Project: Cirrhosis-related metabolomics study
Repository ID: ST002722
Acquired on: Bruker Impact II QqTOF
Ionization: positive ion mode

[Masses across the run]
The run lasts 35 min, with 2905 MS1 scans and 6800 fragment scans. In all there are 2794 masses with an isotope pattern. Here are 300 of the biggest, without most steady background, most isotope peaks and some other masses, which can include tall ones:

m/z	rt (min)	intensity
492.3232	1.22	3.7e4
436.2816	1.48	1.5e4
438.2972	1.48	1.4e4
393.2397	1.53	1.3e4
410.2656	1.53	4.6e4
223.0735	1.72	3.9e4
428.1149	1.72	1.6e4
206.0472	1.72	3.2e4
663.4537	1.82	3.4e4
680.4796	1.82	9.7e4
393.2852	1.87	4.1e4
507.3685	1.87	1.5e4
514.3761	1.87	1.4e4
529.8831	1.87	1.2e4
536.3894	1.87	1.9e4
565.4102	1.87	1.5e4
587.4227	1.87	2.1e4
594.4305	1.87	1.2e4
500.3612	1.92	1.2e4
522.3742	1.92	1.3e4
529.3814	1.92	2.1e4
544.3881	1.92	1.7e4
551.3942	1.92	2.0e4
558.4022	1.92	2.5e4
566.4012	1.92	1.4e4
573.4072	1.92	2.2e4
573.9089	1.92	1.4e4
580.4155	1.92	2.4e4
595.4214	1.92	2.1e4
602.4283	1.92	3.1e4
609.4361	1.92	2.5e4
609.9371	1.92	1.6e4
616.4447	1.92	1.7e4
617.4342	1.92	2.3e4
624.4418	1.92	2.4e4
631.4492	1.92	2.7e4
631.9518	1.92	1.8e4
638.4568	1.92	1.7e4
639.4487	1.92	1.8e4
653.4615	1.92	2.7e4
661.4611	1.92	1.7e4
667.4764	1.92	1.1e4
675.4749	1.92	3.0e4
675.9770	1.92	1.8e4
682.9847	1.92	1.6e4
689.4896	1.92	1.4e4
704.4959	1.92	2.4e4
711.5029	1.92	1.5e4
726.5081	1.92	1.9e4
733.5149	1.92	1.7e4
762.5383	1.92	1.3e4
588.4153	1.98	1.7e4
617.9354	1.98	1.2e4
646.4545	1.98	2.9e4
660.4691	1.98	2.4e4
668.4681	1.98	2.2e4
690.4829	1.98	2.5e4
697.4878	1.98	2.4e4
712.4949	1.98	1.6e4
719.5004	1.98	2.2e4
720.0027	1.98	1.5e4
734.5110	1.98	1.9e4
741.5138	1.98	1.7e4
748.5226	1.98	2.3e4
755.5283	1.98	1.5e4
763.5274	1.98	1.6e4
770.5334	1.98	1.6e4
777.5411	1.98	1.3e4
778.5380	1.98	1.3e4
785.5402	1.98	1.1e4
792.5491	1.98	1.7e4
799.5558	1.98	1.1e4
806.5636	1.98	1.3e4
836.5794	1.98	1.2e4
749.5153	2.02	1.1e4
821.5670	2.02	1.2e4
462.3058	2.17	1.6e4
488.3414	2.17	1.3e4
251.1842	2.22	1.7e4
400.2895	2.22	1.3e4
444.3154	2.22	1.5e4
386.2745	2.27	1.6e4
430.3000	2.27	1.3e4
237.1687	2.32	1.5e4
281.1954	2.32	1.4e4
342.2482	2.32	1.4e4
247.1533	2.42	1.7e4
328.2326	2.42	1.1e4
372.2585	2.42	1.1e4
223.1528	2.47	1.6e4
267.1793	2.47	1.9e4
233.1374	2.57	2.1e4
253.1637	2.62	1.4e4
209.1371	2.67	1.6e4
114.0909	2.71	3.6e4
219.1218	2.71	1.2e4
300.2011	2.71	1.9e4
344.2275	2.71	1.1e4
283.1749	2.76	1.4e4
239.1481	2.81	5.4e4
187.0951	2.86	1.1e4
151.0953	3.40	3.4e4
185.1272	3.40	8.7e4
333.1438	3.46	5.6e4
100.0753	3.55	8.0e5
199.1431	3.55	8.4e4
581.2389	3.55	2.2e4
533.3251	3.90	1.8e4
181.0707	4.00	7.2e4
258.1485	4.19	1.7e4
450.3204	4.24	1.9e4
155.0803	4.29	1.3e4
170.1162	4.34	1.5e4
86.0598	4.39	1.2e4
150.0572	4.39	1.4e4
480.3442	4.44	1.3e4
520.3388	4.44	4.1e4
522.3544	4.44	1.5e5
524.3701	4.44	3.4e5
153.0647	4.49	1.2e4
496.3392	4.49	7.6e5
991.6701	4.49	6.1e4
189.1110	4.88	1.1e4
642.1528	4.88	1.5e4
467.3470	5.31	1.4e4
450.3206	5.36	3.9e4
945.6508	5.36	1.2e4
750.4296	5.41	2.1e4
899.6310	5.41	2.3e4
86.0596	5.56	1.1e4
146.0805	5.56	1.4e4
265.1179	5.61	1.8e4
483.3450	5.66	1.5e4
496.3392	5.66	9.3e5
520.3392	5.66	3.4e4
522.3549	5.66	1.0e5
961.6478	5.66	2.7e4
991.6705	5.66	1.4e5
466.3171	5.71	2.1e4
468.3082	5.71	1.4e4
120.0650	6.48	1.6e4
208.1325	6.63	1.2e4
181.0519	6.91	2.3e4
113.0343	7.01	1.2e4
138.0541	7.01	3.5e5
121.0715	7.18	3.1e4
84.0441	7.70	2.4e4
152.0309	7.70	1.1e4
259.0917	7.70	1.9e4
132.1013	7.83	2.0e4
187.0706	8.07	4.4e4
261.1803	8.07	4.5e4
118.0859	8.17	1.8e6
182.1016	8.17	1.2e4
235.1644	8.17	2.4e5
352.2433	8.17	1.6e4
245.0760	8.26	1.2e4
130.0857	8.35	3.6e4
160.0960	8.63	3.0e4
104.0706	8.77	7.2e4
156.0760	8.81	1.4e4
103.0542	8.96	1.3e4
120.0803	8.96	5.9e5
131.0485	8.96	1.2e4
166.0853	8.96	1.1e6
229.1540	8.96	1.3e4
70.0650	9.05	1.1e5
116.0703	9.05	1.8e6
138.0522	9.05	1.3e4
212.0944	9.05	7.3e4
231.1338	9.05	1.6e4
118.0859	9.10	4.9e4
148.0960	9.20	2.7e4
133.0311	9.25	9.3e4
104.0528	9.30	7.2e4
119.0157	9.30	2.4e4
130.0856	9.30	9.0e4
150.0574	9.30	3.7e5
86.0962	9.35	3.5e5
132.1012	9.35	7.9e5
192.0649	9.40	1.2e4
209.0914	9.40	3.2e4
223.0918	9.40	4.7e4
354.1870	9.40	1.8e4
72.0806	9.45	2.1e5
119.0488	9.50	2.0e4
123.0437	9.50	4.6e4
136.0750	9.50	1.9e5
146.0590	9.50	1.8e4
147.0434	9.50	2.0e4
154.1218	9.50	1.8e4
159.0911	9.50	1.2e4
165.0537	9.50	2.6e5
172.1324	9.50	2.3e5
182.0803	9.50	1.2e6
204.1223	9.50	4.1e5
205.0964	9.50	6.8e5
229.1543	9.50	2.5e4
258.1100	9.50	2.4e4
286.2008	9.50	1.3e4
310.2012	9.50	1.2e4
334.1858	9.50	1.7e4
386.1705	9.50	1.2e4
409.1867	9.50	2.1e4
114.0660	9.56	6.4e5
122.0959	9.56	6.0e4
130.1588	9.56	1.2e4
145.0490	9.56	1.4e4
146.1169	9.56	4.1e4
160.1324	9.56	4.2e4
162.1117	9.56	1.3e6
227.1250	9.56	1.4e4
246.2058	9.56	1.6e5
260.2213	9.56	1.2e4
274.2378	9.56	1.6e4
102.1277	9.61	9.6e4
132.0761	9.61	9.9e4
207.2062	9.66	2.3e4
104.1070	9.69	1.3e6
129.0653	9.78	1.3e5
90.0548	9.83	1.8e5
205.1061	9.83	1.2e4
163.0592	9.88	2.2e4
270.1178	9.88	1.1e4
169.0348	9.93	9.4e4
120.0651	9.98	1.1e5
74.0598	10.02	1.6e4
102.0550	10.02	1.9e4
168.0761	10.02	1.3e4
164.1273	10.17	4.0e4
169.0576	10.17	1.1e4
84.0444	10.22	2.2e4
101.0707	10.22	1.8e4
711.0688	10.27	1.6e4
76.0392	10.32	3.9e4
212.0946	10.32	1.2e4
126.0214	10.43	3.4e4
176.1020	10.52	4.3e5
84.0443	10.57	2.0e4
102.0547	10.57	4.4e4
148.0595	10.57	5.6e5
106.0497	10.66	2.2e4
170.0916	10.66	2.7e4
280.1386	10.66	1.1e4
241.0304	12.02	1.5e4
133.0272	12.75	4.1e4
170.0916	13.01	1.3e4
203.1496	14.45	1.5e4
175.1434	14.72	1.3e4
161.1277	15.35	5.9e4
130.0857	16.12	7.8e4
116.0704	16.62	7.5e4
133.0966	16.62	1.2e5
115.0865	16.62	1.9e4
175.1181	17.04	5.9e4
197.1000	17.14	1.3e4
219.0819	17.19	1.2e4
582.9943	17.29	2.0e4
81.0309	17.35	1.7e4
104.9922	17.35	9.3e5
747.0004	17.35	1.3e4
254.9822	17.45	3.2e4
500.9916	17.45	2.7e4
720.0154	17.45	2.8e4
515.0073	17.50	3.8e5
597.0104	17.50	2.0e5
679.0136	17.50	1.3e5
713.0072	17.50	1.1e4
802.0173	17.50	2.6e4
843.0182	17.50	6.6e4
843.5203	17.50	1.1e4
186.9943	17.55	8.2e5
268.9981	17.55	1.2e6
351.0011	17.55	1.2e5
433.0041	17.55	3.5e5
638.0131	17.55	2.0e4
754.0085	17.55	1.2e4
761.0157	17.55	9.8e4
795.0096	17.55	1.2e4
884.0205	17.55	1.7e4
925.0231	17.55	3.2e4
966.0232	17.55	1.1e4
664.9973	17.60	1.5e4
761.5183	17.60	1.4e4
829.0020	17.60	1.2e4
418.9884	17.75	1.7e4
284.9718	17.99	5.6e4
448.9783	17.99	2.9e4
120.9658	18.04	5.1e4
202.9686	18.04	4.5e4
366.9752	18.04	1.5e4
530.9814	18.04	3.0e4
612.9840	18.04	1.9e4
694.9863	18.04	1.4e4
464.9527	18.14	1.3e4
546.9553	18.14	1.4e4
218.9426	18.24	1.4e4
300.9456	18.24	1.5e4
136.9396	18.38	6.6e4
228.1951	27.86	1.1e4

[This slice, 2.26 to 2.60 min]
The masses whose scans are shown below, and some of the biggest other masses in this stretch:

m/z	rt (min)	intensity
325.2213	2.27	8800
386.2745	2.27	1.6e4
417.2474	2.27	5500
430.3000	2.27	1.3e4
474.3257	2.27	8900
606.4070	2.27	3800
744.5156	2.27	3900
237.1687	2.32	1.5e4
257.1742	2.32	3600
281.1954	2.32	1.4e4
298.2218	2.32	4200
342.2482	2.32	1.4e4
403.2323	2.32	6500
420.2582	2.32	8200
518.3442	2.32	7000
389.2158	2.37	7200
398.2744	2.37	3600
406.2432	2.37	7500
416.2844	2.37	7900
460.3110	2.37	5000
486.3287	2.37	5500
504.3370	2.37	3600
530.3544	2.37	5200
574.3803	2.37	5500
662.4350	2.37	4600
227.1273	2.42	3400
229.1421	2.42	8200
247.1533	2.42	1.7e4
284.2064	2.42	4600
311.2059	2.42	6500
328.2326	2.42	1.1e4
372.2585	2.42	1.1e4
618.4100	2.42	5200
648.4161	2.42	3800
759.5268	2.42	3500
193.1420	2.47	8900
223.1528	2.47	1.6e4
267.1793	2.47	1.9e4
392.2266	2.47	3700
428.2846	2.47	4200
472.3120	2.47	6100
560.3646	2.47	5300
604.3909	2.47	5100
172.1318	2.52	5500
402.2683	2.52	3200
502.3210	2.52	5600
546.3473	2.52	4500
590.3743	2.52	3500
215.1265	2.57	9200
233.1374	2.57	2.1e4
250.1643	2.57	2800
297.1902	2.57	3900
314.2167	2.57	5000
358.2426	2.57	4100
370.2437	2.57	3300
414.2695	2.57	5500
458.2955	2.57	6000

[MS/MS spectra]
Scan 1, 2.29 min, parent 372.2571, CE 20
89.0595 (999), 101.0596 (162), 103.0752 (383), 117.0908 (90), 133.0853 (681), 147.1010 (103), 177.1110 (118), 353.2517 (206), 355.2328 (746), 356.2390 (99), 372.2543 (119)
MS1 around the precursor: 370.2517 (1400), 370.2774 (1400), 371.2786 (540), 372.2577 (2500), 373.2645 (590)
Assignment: C16H38NO8+; most likely C16H34O8 as [M+NH4]+. No structure assigned. (p = 0.98). Class: Organooxygen compounds.
Peaks:
  m/z 89.0595 C4H9O2+
  m/z 101.0596 C5H9O2+
  m/z 103.0752 C5H11O2+
  m/z 117.0908 C6H13O2+
  m/z 133.0853 C6H13O3+
  m/z 147.1010 C7H15O3+
  m/z 177.1110 C8H17O4+
  m/z 355.2328 C16H35O8+ (loss of NH3)
  m/z 372.2543 C16H38NO8+ precursor

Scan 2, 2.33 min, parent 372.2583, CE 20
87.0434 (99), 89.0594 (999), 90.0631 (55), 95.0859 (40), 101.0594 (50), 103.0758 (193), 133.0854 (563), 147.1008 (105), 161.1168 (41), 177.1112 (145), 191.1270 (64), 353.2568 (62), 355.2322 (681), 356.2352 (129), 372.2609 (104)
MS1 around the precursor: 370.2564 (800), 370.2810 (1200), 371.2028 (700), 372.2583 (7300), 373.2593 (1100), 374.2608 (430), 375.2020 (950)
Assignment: C16H38NO8+; most likely C16H34O8 as [M+NH4]+. No structure assigned. (p = 0.98). Class: Organooxygen compounds.
Peaks:
  m/z 87.0434 C4H7O2+
  m/z 89.0594 C4H9O2+
  m/z 95.0859 C7H11+
  m/z 101.0594 C5H9O2+
  m/z 103.0758 C5H11O2+
  m/z 133.0854 C6H13O3+
  m/z 147.1008 C7H15O3+
  m/z 161.1168 C8H17O3+
  m/z 177.1112 C8H17O4+
  m/z 191.1270 C9H19O4+
  m/z 355.2322 C16H35O8+ (loss of NH3)
  m/z 372.2609 C16H38NO8+ precursor

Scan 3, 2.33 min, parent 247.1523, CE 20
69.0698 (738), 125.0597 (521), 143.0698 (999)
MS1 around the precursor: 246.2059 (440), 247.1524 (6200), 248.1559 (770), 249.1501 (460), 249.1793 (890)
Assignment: Tentatively 9-(3-hydroxypropoxy)-9-oxononanoic acid, O=C(O)CCCCCCCC(=O)OCCCO (C12H22O5, [M+H]+). A better scan would help confirm this. (p = 0.57).
Ranked candidates for C12H22O5 [M+H]+:
  9-(3-hydroxypropoxy)-9-oxononanoic acid, O=C(O)CCCCCCCC(=O)OCCCO: 0.57
  not listed: 0.43
Peaks:
  m/z 69.0698 C5H9+ (loss of C7H14O5)
  m/z 125.0597 C7H9O2+
  m/z 143.0698 C7H11O3+ (loss of C5H12O2)

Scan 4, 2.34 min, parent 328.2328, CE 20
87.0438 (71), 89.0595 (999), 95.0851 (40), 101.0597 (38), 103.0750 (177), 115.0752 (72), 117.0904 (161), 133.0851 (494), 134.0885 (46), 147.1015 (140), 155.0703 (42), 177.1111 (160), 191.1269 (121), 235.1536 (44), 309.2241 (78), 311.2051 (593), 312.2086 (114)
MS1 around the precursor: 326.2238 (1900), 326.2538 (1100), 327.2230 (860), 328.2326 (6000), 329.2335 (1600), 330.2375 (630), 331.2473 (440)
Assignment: C14H34NO7+; most likely C14H30O7 as [M+NH4]+. No structure assigned. (p = 0.96).
Ranked candidates for C14H30O7 [M+NH4]+:
  OCCCOCCOCCOCCOCCOCCCO: 0.10
  OCCCOCCCOCCOCCOCCOCCO (in silico): 0.05
  CC(O)COC(C)COCCOCCOCCOCCO (in silico): 0.04
  not listed: 0.81
Peaks:
  m/z 87.0438 C4H7O2+
  m/z 89.0595 C4H9O2+
  m/z 103.0750 C5H11O2+
  m/z 115.0752 C6H11O2+
  m/z 117.0904 C6H13O2+
  m/z 133.0851 C6H13O3+
  m/z 147.1015 C7H15O3+
  m/z 155.0703 C8H11O3+
  m/z 177.1111 C8H17O4+
  m/z 235.1536 C11H23O5+
  m/z 311.2051 C14H31O7+ (loss of NH3)

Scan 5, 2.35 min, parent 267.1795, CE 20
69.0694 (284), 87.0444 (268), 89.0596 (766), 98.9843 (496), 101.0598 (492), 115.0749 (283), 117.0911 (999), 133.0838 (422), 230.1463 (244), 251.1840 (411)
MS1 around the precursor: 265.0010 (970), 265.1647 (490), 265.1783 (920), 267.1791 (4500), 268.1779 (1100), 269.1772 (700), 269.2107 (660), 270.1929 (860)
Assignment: C12H27O6+; most likely C12H26O6 as [M+H]+. No structure assigned. (p = 0.76).
Peaks:
  m/z 69.0694 C5H9+
  m/z 87.0444 C4H7O2+
  m/z 89.0596 C4H9O2+ (loss of C8H18O4)
  m/z 101.0598 C5H9O2+
  m/z 115.0749 C6H11O2+
  m/z 117.0911 C6H13O2+ (loss of C6H14O4)
  m/z 133.0838 C6H13O3+ (loss of C6H14O3)

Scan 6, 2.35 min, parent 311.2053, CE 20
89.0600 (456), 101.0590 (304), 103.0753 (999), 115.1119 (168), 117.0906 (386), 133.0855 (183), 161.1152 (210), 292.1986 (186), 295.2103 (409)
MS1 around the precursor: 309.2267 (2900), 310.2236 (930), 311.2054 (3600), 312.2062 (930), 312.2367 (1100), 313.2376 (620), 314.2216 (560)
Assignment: Appears at about the same time as scan 4, and the two masses fit one molecule, C14H30O7, as [M+NH4]+ there and [M+H]+ here. That would make the ion C14H31O7+.
Ranked candidates for C14H30O7 [M+H]+:
  COCCOCCOCCOCCOCCOCCOC: 0.24
  COCCOCCOCCCOCCOCCOCCO (in silico): 0.05
  COCCOCCOCCOCCCOCCOCCO: 0.04
  CCOCCOCCOCCOCCOCCOCCO: 0.03
  not listed: 0.64
Peaks:
  m/z 89.0600 C4H9O2+
  m/z 101.0590 C5H9O2+
  m/z 103.0753 C5H11O2+
  m/z 115.1119 C7H15O+ (loss of C7H16O6)
  m/z 117.0906 C6H13O2+ (loss of C8H18O5)
  m/z 133.0855 C6H13O3+ (loss of C8H18O4)
  m/z 161.1152 C8H17O3+ (loss of C6H14O4)

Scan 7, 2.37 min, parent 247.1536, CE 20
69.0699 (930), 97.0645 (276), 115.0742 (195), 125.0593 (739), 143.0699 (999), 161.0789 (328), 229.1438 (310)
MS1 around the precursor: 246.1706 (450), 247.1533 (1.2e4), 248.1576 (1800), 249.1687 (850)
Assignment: C12H23O5+; most likely C12H22O5 as [M+H]+. No structure assigned. (p = 0.97). Class: Hydroxy acids and derivatives.
Ranked candidates for C12H22O5 [M+H]+:
  CC(C)(CO)COC(=O)CCCCCC(=O)O (in silico): 0.15
  7-(5-hydroxypentoxy)-7-oxoheptanoic acid, O=C(O)CCCCCC(=O)OCCCCCO: 0.14
  not listed: 0.71
Peaks:
  m/z 69.0699 C5H9+ (loss of C7H14O5)
  m/z 97.0645 C6H9O+ (loss of C6H14O4)
  m/z 115.0742 C6H11O2+ (loss of C6H12O3)
  m/z 125.0593 C7H9O2+
  m/z 143.0699 C7H11O3+ (loss of C5H12O2)
  m/z 161.0789 C7H13O4+ (loss of C5H10O)
  m/z 229.1438 C12H21O4+ (loss of H2O)

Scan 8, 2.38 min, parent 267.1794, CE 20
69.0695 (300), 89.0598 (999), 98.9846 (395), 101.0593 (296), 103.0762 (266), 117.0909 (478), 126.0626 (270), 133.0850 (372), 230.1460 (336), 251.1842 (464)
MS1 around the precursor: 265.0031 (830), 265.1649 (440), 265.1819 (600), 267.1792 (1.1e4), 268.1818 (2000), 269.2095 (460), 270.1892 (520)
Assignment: C12H27O6+; most likely C12H26O6 as [M+H]+. No structure assigned. (p = 0.75).
Peaks:
  m/z 69.0695 C5H9+
  m/z 89.0598 C4H9O2+ (loss of C8H18O4)
  m/z 101.0593 C5H9O2+
  m/z 103.0762 C5H11O2+ (loss of C7H16O4)
  m/z 117.0909 C6H13O2+ (loss of C6H14O4)
  m/z 133.0850 C6H13O3+ (loss of C6H14O3)

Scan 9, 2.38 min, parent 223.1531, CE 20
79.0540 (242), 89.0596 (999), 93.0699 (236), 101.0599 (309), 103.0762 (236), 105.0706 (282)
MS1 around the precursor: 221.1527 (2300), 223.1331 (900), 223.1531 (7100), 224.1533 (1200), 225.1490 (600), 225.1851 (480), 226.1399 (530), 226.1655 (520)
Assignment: C10H23O5+; most likely C10H22O5 as [M+H]+. No structure assigned. (p = 0.98).
Peaks:
  m/z 79.0540 C6H7+
  m/z 89.0596 C4H9O2+ (loss of C6H14O3)
  m/z 93.0699 C7H9+
  m/z 101.0599 C5H9O2+
  m/z 103.0762 C5H11O2+ (loss of C5H12O3)
  m/z 105.0706 C8H9+

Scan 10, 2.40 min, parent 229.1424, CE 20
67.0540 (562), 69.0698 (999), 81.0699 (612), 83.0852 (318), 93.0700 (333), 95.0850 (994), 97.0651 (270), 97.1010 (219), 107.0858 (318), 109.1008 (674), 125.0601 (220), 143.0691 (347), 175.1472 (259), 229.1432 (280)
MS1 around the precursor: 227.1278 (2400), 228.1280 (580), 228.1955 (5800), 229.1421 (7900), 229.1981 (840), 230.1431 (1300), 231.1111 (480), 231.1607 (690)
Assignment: Elutes with scan 7, whose fragments include this mass, so it may be a piece formed before the scan. Going by this scan only: C12H21O4+; most likely C12H20O4 as [M+H]+. No structure assigned. A better scan would help confirm this. (p = 0.82).
Peaks:
  m/z 67.0540 C5H7+ (loss of C7H14O4)
  m/z 69.0698 C5H9+ (loss of C7H12O4)
  m/z 81.0699 C6H9+ (loss of C6H12O4)
  m/z 83.0852 C6H11+ (loss of C6H10O4)
  m/z 93.0700 C7H9+ (loss of C5H12O4)
  m/z 95.0850 C7H11+ (loss of C5H10O4)
  m/z 97.0651 C6H9O+ (loss of C6H12O3)
  m/z 97.1010 C7H13+ (loss of C5H8O4)
  m/z 107.0858 C8H11+ (loss of C4H10O4)
  m/z 109.1008 C8H13+ (loss of C4H8O4)
  m/z 125.0601 C7H9O2+ (loss of C5H12O2)
  m/z 143.0691 C7H11O3+ (loss of C5H10O)
  m/z 229.1432 C12H21O4+ precursor

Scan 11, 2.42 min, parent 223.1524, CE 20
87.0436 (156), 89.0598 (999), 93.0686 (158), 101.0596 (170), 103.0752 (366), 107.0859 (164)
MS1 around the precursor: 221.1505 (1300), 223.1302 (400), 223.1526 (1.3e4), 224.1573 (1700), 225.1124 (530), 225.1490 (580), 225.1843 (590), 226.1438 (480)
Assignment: C10H23O5+; most likely C10H22O5 as [M+H]+. No structure assigned. (p = 0.93).
Ranked candidates for C10H22O5 [M+H]+:
  Tetraglyme, COCCOCCOCCOCCOC: 0.13
  not listed: 0.87
Peaks:
  m/z 87.0436 C4H7O2+
  m/z 89.0598 C4H9O2+ (loss of C6H14O3)
  m/z 93.0686 C7H9+
  m/z 101.0596 C5H9O2+
  m/z 103.0752 C5H11O2+ (loss of C5H12O3)
  m/z 107.0859 C8H11+

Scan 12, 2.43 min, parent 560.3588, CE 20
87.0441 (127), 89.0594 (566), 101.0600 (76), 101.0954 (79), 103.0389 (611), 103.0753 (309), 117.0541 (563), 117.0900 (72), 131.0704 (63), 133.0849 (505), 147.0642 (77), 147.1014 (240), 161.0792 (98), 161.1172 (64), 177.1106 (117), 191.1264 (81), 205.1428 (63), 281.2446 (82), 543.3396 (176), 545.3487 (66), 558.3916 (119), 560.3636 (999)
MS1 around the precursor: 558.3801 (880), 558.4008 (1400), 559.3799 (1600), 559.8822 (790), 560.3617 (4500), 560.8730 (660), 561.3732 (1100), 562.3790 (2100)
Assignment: Best ion formula, uncertain: C25H54NO12+. (p = 0.69).
Ranked candidates for C25H50O12 [M+NH4]+:
  CCCCOCCOCCOCCOCCOCCOCCOCCOCCOCCOCC(=O)OC: 0.19
  COCCOCCOCCOCCOCCOCCOCCOCCOCCOCC(=O)OC(C)(C)C: 0.18
  not listed: 0.63
Peaks:
  m/z 87.0441 C4H7O2+
  m/z 89.0594 C4H9O2+
  m/z 101.0600 C5H9O2+
  m/z 101.0954 C6H13O+
  m/z 103.0389 C4H7O3+
  m/z 103.0753 C5H11O2+
  m/z 117.0541 C5H9O3+
  m/z 117.0900 C6H13O2+
  m/z 131.0704 C6H11O3+
  m/z 133.0849 C6H13O3+
  m/z 147.0642 C6H11O4+
  m/z 147.1014 C7H15O3+
  m/z 161.0792 C7H13O4+
  m/z 161.1172 C8H17O3+
  m/z 177.1106 C8H17O4+
  m/z 191.1264 C9H19O4+
  m/z 205.1428 C10H21O4+
  m/z 281.2446 C18H33O2+
  m/z 543.3396 C25H51O12+ (loss of NH3)
  m/z 560.3636 C25H54NO12+ precursor

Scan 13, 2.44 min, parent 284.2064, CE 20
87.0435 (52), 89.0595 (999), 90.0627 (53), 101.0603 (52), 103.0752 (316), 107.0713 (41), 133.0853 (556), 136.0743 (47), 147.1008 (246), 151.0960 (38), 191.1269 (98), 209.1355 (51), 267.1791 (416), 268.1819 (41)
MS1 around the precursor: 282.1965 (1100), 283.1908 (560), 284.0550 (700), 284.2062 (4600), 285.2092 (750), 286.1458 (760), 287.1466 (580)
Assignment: Appears at about the same time as scan 5, and together they fit one molecule, C12H26O6, as [M+H]+ there and [M+NH4]+ here. So this ion is probably C12H30NO6+.
Ranked candidates for C12H26O6 [M+NH4]+:
  CC(CO)OCC(C)OCCOCCOCCO (in silico): 0.05
  CC(O)COC(C)COCCOCCOCCO (in silico): 0.05
  COCCOCCOCCOCCOC(C)CO: 0.03
  not listed: 0.87
Peaks:
  m/z 87.0435 C4H7O2+
  m/z 89.0595 C4H9O2+
  m/z 101.0603 C5H9O2+
  m/z 103.0752 C5H11O2+
  m/z 107.0713 C4H11O3+ (loss of C8H19NO3)
  m/z 133.0853 C6H13O3+
  m/z 147.1008 C7H15O3+
  m/z 191.1269 C9H19O4+
  m/z 209.1355 C9H21O5+ (loss of C3H9NO)
  m/z 267.1791 C12H27O6+ (loss of NH3)

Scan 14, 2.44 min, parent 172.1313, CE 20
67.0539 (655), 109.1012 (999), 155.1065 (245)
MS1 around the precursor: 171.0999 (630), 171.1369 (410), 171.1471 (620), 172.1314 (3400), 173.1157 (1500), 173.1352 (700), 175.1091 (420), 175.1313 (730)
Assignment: Best ion formula, uncertain: C9H18NO2+. (p = 0.89).
Peaks:
  m/z 67.0539 C5H7+ (loss of C4H11NO2)
  m/z 109.1012 C8H13+ (loss of CH5NO2)
  m/z 155.1065 C9H15O2+ (loss of NH3)

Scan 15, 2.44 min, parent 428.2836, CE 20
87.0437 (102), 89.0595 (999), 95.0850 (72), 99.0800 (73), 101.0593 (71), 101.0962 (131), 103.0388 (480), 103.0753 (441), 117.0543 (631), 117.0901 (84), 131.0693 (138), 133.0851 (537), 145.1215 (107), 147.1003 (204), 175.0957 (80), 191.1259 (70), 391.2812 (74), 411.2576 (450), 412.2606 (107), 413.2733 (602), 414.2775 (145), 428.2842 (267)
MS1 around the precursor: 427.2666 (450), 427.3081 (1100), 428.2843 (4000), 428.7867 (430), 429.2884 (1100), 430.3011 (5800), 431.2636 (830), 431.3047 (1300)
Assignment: Best ion formula, uncertain: C19H42NO9+. This spectrum alone may not be enough to confirm it. (p = 0.61).
Peaks:
  m/z 87.0437 C4H7O2+
  m/z 89.0595 C4H9O2+
  m/z 95.0850 C7H11+
  m/z 99.0800 C6H11O+
  m/z 101.0593 C5H9O2+
  m/z 101.0962 C6H13O+
  m/z 103.0388 C4H7O3+
  m/z 103.0753 C5H11O2+
  m/z 117.0543 C5H9O3+
  m/z 117.0901 C6H13O2+
  m/z 131.0693 C6H11O3+
  m/z 133.0851 C6H13O3+
  m/z 145.1215 C8H17O2+
  m/z 147.1003 C7H15O3+
  m/z 175.0957 C8H15O4+
  m/z 191.1259 C9H19O4+
  m/z 411.2576 C19H39O9+ (loss of NH3)
  m/z 428.2842 C19H42NO9+ precursor

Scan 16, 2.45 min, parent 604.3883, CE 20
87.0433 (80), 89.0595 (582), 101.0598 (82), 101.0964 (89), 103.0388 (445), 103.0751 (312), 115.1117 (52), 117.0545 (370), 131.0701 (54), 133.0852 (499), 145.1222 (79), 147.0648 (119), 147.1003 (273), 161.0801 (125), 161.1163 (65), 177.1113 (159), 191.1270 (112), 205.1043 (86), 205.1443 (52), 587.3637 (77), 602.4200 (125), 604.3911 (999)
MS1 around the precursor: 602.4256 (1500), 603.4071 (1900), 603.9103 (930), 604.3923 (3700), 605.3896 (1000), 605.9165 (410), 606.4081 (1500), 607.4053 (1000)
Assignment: C27H58NO13+; most likely C27H54O13 as [M+NH4]+. No structure assigned. (p = 0.93).
Ranked candidates for C27H54O13 [M+NH4]+:
  COCCOCCOCCOCCOCCOCCOCCOCCOCCOCCOCC(=O)OC(C)(C)C: 0.10
  not listed: 0.90
Peaks:
  m/z 87.0433 C4H7O2+
  m/z 89.0595 C4H9O2+
  m/z 101.0598 C5H9O2+
  m/z 101.0964 C6H13O+
  m/z 103.0388 C4H7O3+
  m/z 103.0751 C5H11O2+
  m/z 115.1117 C7H15O+
  m/z 117.0545 C5H9O3+
  m/z 131.0701 C6H11O3+
  m/z 133.0852 C6H13O3+
  m/z 145.1222 C8H17O2+
  m/z 147.0648 C6H11O4+
  m/z 147.1003 C7H15O3+
  m/z 161.0801 C7H13O4+
  m/z 161.1163 C8H17O3+
  m/z 177.1113 C8H17O4+
  m/z 191.1270 C9H19O4+
  m/z 205.1043 C9H17O5+
  m/z 205.1443 C10H21O4+
  m/z 587.3637 C27H55O13+ (loss of NH3)
  m/z 604.3911 C27H58NO13+ precursor

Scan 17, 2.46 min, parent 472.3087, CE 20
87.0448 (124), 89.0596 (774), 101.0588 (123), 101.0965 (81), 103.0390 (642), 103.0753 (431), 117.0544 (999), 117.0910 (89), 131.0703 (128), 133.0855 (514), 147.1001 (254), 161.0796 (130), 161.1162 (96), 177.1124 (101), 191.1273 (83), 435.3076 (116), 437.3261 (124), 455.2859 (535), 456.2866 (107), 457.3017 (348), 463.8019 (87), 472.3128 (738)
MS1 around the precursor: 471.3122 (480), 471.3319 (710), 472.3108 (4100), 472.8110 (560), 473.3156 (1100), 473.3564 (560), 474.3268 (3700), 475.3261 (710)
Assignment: C21H46NO10+; most likely C21H42O10 as [M+NH4]+. No structure assigned. (p = 0.98). Class: Carboxylic acids and derivatives.
Ranked candidates for C21H42O10 [M+NH4]+:
  CCCCOCCOCCOCCOCCOCCOCCOCCOCC(=O)OC: 0.47
  CC(C)(C)OC(=O)CCOCCOCCOCCOCCOCCOCCOCCO: 0.04
  not listed: 0.49
Peaks:
  m/z 87.0448 C4H7O2+
  m/z 89.0596 C4H9O2+
  m/z 101.0588 C5H9O2+
  m/z 101.0965 C6H13O+
  m/z 103.0390 C4H7O3+
  m/z 103.0753 C5H11O2+
  m/z 117.0544 C5H9O3+
  m/z 117.0910 C6H13O2+
  m/z 131.0703 C6H11O3+
  m/z 133.0855 C6H13O3+
  m/z 147.1001 C7H15O3+
  m/z 161.0796 C7H13O4+
  m/z 161.1162 C8H17O3+
  m/z 177.1124 C8H17O4+
  m/z 191.1273 C9H19O4+
  m/z 455.2859 C21H43O10+ (loss of NH3)
  m/z 472.3128 C21H46NO10+ precursor

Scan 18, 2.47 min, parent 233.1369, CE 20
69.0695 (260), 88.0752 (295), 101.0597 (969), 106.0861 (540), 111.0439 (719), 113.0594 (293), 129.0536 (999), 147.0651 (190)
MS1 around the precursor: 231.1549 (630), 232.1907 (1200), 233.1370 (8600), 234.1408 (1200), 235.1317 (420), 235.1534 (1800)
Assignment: C11H21O5+; most likely C11H20O5 as [M+H]+. No structure assigned. (p = 0.94).
Ranked candidates for C11H20O5 [M+H]+:
  neopentyl glycol adipate, CC(C)(CO)COC(=O)CCCCC(=O)O: 0.28
  6-(5-hydroxypentoxy)-6-oxohexanoic acid, O=C(O)CCCCC(=O)OCCCCCO: 0.03
  not listed: 0.69
Peaks:
  m/z 69.0695 C5H9+ (loss of C6H12O5)
  m/z 101.0597 C5H9O2+ (loss of C6H12O3)
  m/z 111.0439 C6H7O2+
  m/z 113.0594 C6H9O2+ (loss of C5H12O3)
  m/z 129.0536 C6H9O3+ (loss of C5H12O2)
  m/z 147.0651 C6H11O4+ (loss of C5H10O)

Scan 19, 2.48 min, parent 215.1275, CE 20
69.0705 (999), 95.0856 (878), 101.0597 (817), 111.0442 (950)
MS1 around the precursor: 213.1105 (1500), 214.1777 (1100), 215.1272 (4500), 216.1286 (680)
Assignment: Appears at about the same time as scan 18, and the two masses fit one molecule, C11H20O5, as [M+H]+ there and [M+H-H2O]+ here. So this ion is probably C11H19O4+.
Ranked candidates for C11H18O4 [M+H]+:
  3,3-dimethyl-1,5-dioxacycloundecane-6,11-dione, CC1(C)COC(=O)CCCCC(=O)OC1: 0.17
  1,7-dioxacyclotridecane-8,13-dione, O=C1CCCCC(=O)OCCCCCO1: 0.13
  not listed: 0.70
Peaks:
  m/z 69.0705 C5H9+ (loss of C6H10O4)
  m/z 95.0856 C7H11+ (loss of C4H8O4)
  m/z 101.0597 C5H9O2+ (loss of C6H10O2)
  m/z 111.0442 C6H7O2+ (loss of C5H12O2)

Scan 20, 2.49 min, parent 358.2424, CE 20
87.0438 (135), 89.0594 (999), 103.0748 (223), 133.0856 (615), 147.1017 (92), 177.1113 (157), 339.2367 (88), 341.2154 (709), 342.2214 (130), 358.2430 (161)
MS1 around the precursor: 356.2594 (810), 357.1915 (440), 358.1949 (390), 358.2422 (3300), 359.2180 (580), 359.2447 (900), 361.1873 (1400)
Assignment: Likely COCCOCCOCCOCCOCCOCCOCCO (C15H32O8, [M+NH4]+). (p = 0.75). Class: Organooxygen compounds.
Ranked candidates for C15H32O8 [M+NH4]+:
  COCCOCCOCCOCCOCCOCCOCCO: 0.75
  not listed: 0.25
Peaks:
  m/z 87.0438 C4H7O2+
  m/z 89.0594 C4H9O2+
  m/z 103.0748 C5H11O2+ (piece *CCOCCOC)
  m/z 133.0856 C6H13O3+
  m/z 147.1017 C7H15O3+ (piece *CCOCCOCCOC)
  m/z 177.1113 C8H17O4+
  m/z 341.2154 C15H33O8+ (loss of NH3)
  m/z 358.2430 C15H36NO8+ precursor

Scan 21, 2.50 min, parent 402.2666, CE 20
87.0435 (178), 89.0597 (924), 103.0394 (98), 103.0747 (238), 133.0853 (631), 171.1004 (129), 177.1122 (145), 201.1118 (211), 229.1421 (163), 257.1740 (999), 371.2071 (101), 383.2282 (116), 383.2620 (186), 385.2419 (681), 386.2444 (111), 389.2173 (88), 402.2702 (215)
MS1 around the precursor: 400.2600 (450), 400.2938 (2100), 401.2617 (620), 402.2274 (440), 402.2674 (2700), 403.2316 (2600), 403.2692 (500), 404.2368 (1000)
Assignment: Likely COCCOCCOCCOCCOCCOCCOCCOCCO (C17H36O9, [M+NH4]+). (p = 0.72). Class: Organooxygen compounds. A better scan would help confirm this.
Ranked candidates for C17H36O9 [M+NH4]+:
  COCCOCCOCCOCCOCCOCCOCCOCCO: 0.72
  not listed: 0.28
Peaks:
  m/z 87.0435 C4H7O2+
  m/z 89.0597 C4H9O2+
  m/z 103.0394 C4H7O3+
  m/z 103.0747 C5H11O2+ (piece *CCOCCOC)
  m/z 133.0853 C6H13O3+
  m/z 171.1004 C9H15O3+
  m/z 177.1122 C8H17O4+
  m/z 201.1118 C10H17O4+
  m/z 257.1740 C14H25O4+
  m/z 385.2419 C17H37O9+ (loss of NH3)
  m/z 402.2702 C17H40NO9+ precursor

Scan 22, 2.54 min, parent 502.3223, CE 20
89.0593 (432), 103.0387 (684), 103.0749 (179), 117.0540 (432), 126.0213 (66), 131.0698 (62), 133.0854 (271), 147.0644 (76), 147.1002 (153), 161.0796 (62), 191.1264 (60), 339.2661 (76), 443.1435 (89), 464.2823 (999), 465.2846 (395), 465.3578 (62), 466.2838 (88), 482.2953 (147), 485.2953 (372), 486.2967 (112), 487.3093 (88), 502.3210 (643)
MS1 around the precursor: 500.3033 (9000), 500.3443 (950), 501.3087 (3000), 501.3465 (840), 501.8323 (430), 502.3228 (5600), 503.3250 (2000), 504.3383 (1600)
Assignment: C22H48NO11+; most likely C22H44O11 as [M+NH4]+. No structure assigned. (p = 0.95). Class: Carboxylic acids and derivatives.
Ranked candidates for C22H44O11 [M+NH4]+:
  COC(=O)COCCOCCOCCOCCOCCOCCOCCOCCOC(C)C: 0.27
  CC(C)(C)OC(=O)COCCOCCOCCOCCOCCOCCOCCOCCO: 0.11
  COCCOCCOCCOCCOCCOCCOCCOCCOCC(=O)OC(C)C (in silico): 0.06
  not listed: 0.56
Peaks:
  m/z 89.0593 C4H9O2+
  m/z 103.0387 C4H7O3+
  m/z 103.0749 C5H11O2+
  m/z 117.0540 C5H9O3+
  m/z 131.0698 C6H11O3+
  m/z 133.0854 C6H13O3+
  m/z 147.0644 C6H11O4+
  m/z 147.1002 C7H15O3+
  m/z 161.0796 C7H13O4+
  m/z 191.1264 C9H19O4+
  m/z 485.2953 C22H45O11+ (loss of NH3)
  m/z 502.3210 C22H48NO11+ precursor

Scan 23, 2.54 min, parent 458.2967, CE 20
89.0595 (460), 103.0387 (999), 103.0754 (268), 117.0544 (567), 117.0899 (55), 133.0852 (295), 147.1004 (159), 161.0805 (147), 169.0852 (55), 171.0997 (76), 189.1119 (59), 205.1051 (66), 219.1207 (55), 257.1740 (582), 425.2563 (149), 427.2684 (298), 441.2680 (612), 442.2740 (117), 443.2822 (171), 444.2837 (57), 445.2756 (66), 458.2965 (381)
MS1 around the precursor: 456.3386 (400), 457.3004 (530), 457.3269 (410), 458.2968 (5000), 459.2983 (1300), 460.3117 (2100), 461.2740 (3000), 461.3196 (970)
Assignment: C20H44NO10+; most likely C20H40O10 as [M+NH4]+. No structure assigned. (p = 0.97).
Ranked candidates for C20H40O10 [M+NH4]+:
  COC(=O)COCCOCCOCCOCCOCCOCCOCCOC(C)C: 0.16
  CC(C)(C)OC(=O)COCCOCCOCCOCCOCCOCCOCCO: 0.12
  not listed: 0.72
Peaks:
  m/z 89.0595 C4H9O2+
  m/z 103.0387 C4H7O3+
  m/z 103.0754 C5H11O2+
  m/z 117.0544 C5H9O3+
  m/z 117.0899 C6H13O2+
  m/z 133.0852 C6H13O3+
  m/z 147.1004 C7H15O3+
  m/z 161.0805 C7H13O4+
  m/z 169.0852 C9H13O3+
  m/z 171.0997 C9H15O3+
  m/z 189.1119 C9H17O4+
  m/z 205.1051 C9H17O5+
  m/z 219.1207 C10H19O5+
  m/z 441.2680 C20H41O10+ (loss of NH3)
  m/z 458.2965 C20H44NO10+ precursor

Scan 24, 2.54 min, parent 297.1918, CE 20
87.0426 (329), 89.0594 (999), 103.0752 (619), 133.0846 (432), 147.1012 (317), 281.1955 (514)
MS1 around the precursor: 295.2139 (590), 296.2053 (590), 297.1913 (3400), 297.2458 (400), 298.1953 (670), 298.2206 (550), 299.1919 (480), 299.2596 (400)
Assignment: Tentatively hexaethylene glycol monomethyl ether, COCCOCCOCCOCCOCCOCCO (C13H28O7, [M+H]+). (p = 0.64). Class: Organooxygen compounds.
Ranked candidates for C13H28O7 [M+H]+:
  hexaethylene glycol monomethyl ether, COCCOCCOCCOCCOCCOCCO: 0.64
  not listed: 0.36
Peaks:
  m/z 87.0426 C4H7O2+
  m/z 89.0594 C4H9O2+
  m/z 103.0752 C5H11O2+ (loss of C8H18O5)
  m/z 133.0846 C6H13O3+ (loss of C7H16O4)
  m/z 147.1012 C7H15O3+ (loss of C6H14O4)

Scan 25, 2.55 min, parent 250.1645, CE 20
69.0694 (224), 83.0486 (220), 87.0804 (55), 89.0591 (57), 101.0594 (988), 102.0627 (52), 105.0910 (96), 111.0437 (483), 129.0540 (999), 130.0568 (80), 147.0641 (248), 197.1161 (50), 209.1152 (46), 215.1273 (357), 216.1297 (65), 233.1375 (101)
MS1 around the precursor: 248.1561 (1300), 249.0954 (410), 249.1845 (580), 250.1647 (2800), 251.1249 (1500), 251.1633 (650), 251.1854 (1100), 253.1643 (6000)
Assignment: Elutes with scan 18, and the two masses fit one molecule, C11H20O5, as [M+H]+ there and [M+NH4]+ here. Tentatively neopentyl glycol adipate, CC(C)(CO)COC(=O)CCCCC(=O)O (C11H20O5, [M+NH4]+). (p = 0.62). Class: Hydroxy acids and derivatives.
Ranked candidates for C11H20O5 [M+NH4]+:
  neopentyl glycol adipate, CC(C)(CO)COC(=O)CCCCC(=O)O: 0.62
  6-(2-hydroxypentoxy)-6-oxohexanoic acid, CCCC(O)COC(=O)CCCCC(=O)O: 0.04
  6-(3-hydroxypentoxy)-6-oxohexanoic acid, CCC(O)CCOC(=O)CCCCC(=O)O: 0.04
  6-(5-hydroxypentoxy)-6-oxohexanoic acid, O=C(O)CCCCC(=O)OCCCCCO: 0.03
  not listed: 0.27
Peaks:
  m/z 69.0694 C5H9+ (loss of C6H15NO5)
  m/z 83.0486 C5H7O+
  m/z 87.0804 C5H11O+ (loss of C6H13NO4)
  m/z 89.0591 C4H9O2+ (loss of C7H15NO3)
  m/z 101.0594 C5H9O2+ (loss of C6H15NO3)
  m/z 105.0910 C5H13O2+ (loss of C6H11NO3)
  m/z 111.0437 C6H7O2+
  m/z 129.0540 C6H9O3+
  m/z 147.0641 C6H11O4+ (loss of C5H13NO)
  m/z 197.1161 C11H17O3+ (loss of 2 H2O + NH3)
  m/z 215.1273 C11H19O4+ (loss of H2O + NH3)
  m/z 233.1375 C11H21O5+ (loss of NH3)

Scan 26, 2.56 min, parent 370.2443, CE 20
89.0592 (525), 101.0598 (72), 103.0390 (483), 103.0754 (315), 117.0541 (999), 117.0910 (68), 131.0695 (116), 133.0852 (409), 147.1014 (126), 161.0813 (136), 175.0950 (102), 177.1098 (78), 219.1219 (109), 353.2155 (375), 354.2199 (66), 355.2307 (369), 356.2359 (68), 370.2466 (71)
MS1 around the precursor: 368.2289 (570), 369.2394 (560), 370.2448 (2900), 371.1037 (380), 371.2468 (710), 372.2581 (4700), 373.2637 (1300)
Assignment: C16H36NO8+; most likely C16H32O8 as [M+NH4]+. No structure assigned. A better scan would help confirm this. (p = 0.90).
Peaks:
  m/z 89.0592 C4H9O2+
  m/z 101.0598 C5H9O2+
  m/z 103.0390 C4H7O3+
  m/z 103.0754 C5H11O2+
  m/z 117.0541 C5H9O3+
  m/z 117.0910 C6H13O2+
  m/z 131.0695 C6H11O3+
  m/z 133.0852 C6H13O3+
  m/z 147.1014 C7H15O3+
  m/z 161.0813 C7H13O4+
  m/z 175.0950 C8H15O4+
  m/z 177.1098 C8H17O4+ (loss of C8H19NO4)
  m/z 353.2155 C16H33O8+ (loss of NH3)
  m/z 370.2466 C16H36NO8+ precursor

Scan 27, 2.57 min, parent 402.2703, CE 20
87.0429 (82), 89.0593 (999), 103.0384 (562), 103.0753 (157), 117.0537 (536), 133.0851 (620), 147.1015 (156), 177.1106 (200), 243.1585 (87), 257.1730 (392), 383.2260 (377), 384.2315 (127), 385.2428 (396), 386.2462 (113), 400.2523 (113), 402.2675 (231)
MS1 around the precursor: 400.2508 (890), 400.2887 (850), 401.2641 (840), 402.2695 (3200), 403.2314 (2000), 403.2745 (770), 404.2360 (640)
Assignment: Likely COCCOCCOCCOCCOCCOCCOCCOCCO (C17H36O9, [M+NH4]+). (p = 0.72). Class: Organooxygen compounds. A better scan would help confirm this.
Ranked candidates for C17H36O9 [M+NH4]+:
  COCCOCCOCCOCCOCCOCCOCCOCCO: 0.72
  not listed: 0.28
Peaks:
  m/z 87.0429 C4H7O2+
  m/z 89.0593 C4H9O2+
  m/z 103.0384 C4H7O3+
  m/z 103.0753 C5H11O2+ (piece *CCOCCOC)
  m/z 117.0537 C5H9O3+
  m/z 133.0851 C6H13O3+
  m/z 147.1015 C7H15O3+ (piece *CCOCCOCCOC)
  m/z 177.1106 C8H17O4+
  m/z 257.1730 C14H25O4+
  m/z 385.2428 C17H37O9+ (loss of NH3)
  m/z 402.2675 C17H40NO9+ precursor

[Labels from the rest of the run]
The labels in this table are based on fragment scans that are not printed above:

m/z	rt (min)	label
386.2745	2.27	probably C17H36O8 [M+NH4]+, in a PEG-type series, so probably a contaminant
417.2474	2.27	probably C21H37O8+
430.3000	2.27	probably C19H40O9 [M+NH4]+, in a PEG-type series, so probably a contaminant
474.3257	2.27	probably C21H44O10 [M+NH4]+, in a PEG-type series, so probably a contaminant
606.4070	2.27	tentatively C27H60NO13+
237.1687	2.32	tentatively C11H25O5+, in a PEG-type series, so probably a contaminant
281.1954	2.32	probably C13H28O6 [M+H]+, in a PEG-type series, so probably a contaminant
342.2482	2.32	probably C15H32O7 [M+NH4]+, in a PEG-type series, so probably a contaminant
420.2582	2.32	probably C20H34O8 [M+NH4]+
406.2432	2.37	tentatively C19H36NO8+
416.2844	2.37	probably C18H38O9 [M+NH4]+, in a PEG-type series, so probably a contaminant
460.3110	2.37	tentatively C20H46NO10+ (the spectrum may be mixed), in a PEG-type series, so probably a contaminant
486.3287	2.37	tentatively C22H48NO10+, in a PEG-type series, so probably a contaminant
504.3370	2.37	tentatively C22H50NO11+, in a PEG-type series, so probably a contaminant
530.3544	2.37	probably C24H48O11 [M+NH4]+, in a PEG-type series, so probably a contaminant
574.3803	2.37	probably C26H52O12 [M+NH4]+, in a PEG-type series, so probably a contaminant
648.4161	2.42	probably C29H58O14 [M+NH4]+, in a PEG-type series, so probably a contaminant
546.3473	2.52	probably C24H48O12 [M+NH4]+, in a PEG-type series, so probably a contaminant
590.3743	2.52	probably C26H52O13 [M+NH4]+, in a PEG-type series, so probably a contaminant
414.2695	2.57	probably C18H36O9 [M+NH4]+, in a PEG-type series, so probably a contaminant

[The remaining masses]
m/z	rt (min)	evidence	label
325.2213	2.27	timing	probably [M+H]+ of the molecule that gives 342.2482 (C15H32O7), in a PEG-type series, so probably a contaminant
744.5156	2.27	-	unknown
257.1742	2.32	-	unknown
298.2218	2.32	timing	probably [M+NH4]+ of the molecule that gives 281.1954 (C13H28O6), in a PEG-type series, so probably a contaminant
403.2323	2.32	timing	probably [M+H]+ of the molecule that gives 420.2582 (C20H34O8)
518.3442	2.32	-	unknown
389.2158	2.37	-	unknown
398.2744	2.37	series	likely an ethoxylated polymer, in a series with steps of C2H4O
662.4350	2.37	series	likely an ethoxylated polymer, in a series with steps of C2H4O
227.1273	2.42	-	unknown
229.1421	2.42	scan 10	probably C12H20O4 [M+H]+
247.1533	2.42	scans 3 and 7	tentatively 9-(3-hydroxypropoxy)-9-oxononanoic acid, C12H22O5 [M+H]+, usually a lab contaminant
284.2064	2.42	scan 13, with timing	probably [M+NH4]+ of the molecule that gives 267.1793 (C12H26O6), in a PEG-type series, so probably a contaminant
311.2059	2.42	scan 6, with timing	probably [M+H]+ of the molecule that gives 328.2326 (C14H30O7), in a PEG-type series, so probably a contaminant
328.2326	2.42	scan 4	probably C14H30O7 [M+NH4]+, in a PEG-type series, so probably a contaminant
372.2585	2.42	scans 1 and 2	probably C16H34O8 [M+NH4]+, in a PEG-type series, so probably a contaminant
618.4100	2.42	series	likely an ethoxylated polymer, in a series with steps of C2H4O
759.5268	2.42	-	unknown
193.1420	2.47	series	likely an ethoxylated polymer, in a series with steps of C2H4O
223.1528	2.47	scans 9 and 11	probably C10H22O5 [M+H]+, in a PEG-type series, so probably a contaminant
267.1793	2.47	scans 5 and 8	probably C12H26O6 [M+H]+, in a PEG-type series, so probably a contaminant
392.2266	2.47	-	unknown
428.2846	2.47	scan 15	tentatively C19H42NO9+, in a PEG-type series, so probably a contaminant
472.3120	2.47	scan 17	probably C21H42O10 [M+NH4]+, in a PEG-type series, so probably a contaminant
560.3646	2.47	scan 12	tentatively C25H54NO12+, in a PEG-type series, so probably a contaminant
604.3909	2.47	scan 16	probably C27H54O13 [M+NH4]+, in a PEG-type series, so probably a contaminant
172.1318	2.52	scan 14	tentatively C9H18NO2+
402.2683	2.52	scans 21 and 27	likely COCCOCCOCCOCCOCCOCCOCCOCCO, C17H36O9 [M+NH4]+, usually a lab contaminant
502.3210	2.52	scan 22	probably C22H44O11 [M+NH4]+, in a PEG-type series, so probably a contaminant
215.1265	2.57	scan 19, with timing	probably [M+H-H2O]+ of the molecule that gives 250.1643 (tentatively neopentyl glycol adipate), usually a lab contaminant
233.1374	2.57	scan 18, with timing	probably [M+H]+ of the molecule that gives 250.1643 (tentatively neopentyl glycol adipate), usually a lab contaminant
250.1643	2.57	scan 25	tentatively neopentyl glycol adipate, C11H20O5 [M+NH4]+, usually a lab contaminant
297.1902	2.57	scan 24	tentatively hexaethylene glycol monomethyl ether, C13H28O7 [M+H]+, usually a lab contaminant
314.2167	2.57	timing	probably [M+NH4]+ of the molecule that gives 297.1902 (tentatively hexaethylene glycol monomethyl ether), usually a lab contaminant
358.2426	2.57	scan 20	likely COCCOCCOCCOCCOCCOCCOCCO, C15H32O8 [M+NH4]+, usually a lab contaminant
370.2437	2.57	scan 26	probably C16H32O8 [M+NH4]+, in a PEG-type series, so probably a contaminant
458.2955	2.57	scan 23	probably C20H40O10 [M+NH4]+, in a PEG-type series, so probably a contaminant

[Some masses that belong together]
- At 2.32 min, 2 masses probably come from one molecule, C13H28O6, in a PEG-type series, so probably a contaminant: 281.1954 [M+H]+ and 298.2218 [M+NH4]+.
- At 2.32 min, 2 masses probably come from one molecule, C15H32O7, in a PEG-type series, so probably a contaminant: 342.2482 [M+NH4]+ and 325.2213 [M+H]+.
- At 2.32 min, 2 masses probably come from one molecule, C20H34O8: 420.2582 [M+NH4]+ and 403.2323 [M+H]+.
- At 2.42 min, 2 masses probably come from one molecule, C14H30O7, in a PEG-type series, so probably a contaminant: 328.2326 [M+NH4]+ and 311.2059 [M+H]+.
- At 2.47 min, 2 masses probably come from one molecule, C12H26O6, in a PEG-type series, so probably a contaminant: 267.1793 [M+H]+ and 284.2064 [M+NH4]+.
- At 2.57 min, 2 masses probably come from one molecule, tentatively hexaethylene glycol monomethyl ether (C13H28O7), usually a lab contaminant: 297.1902 [M+H]+ and 314.2167 [M+NH4]+.
- At 2.57 min, 3 masses probably come from one molecule, tentatively neopentyl glycol adipate (C11H20O5), usually a lab contaminant: 250.1643 [M+NH4]+, 233.1374 [M+H]+ and 215.1265 [M+H-H2O]+.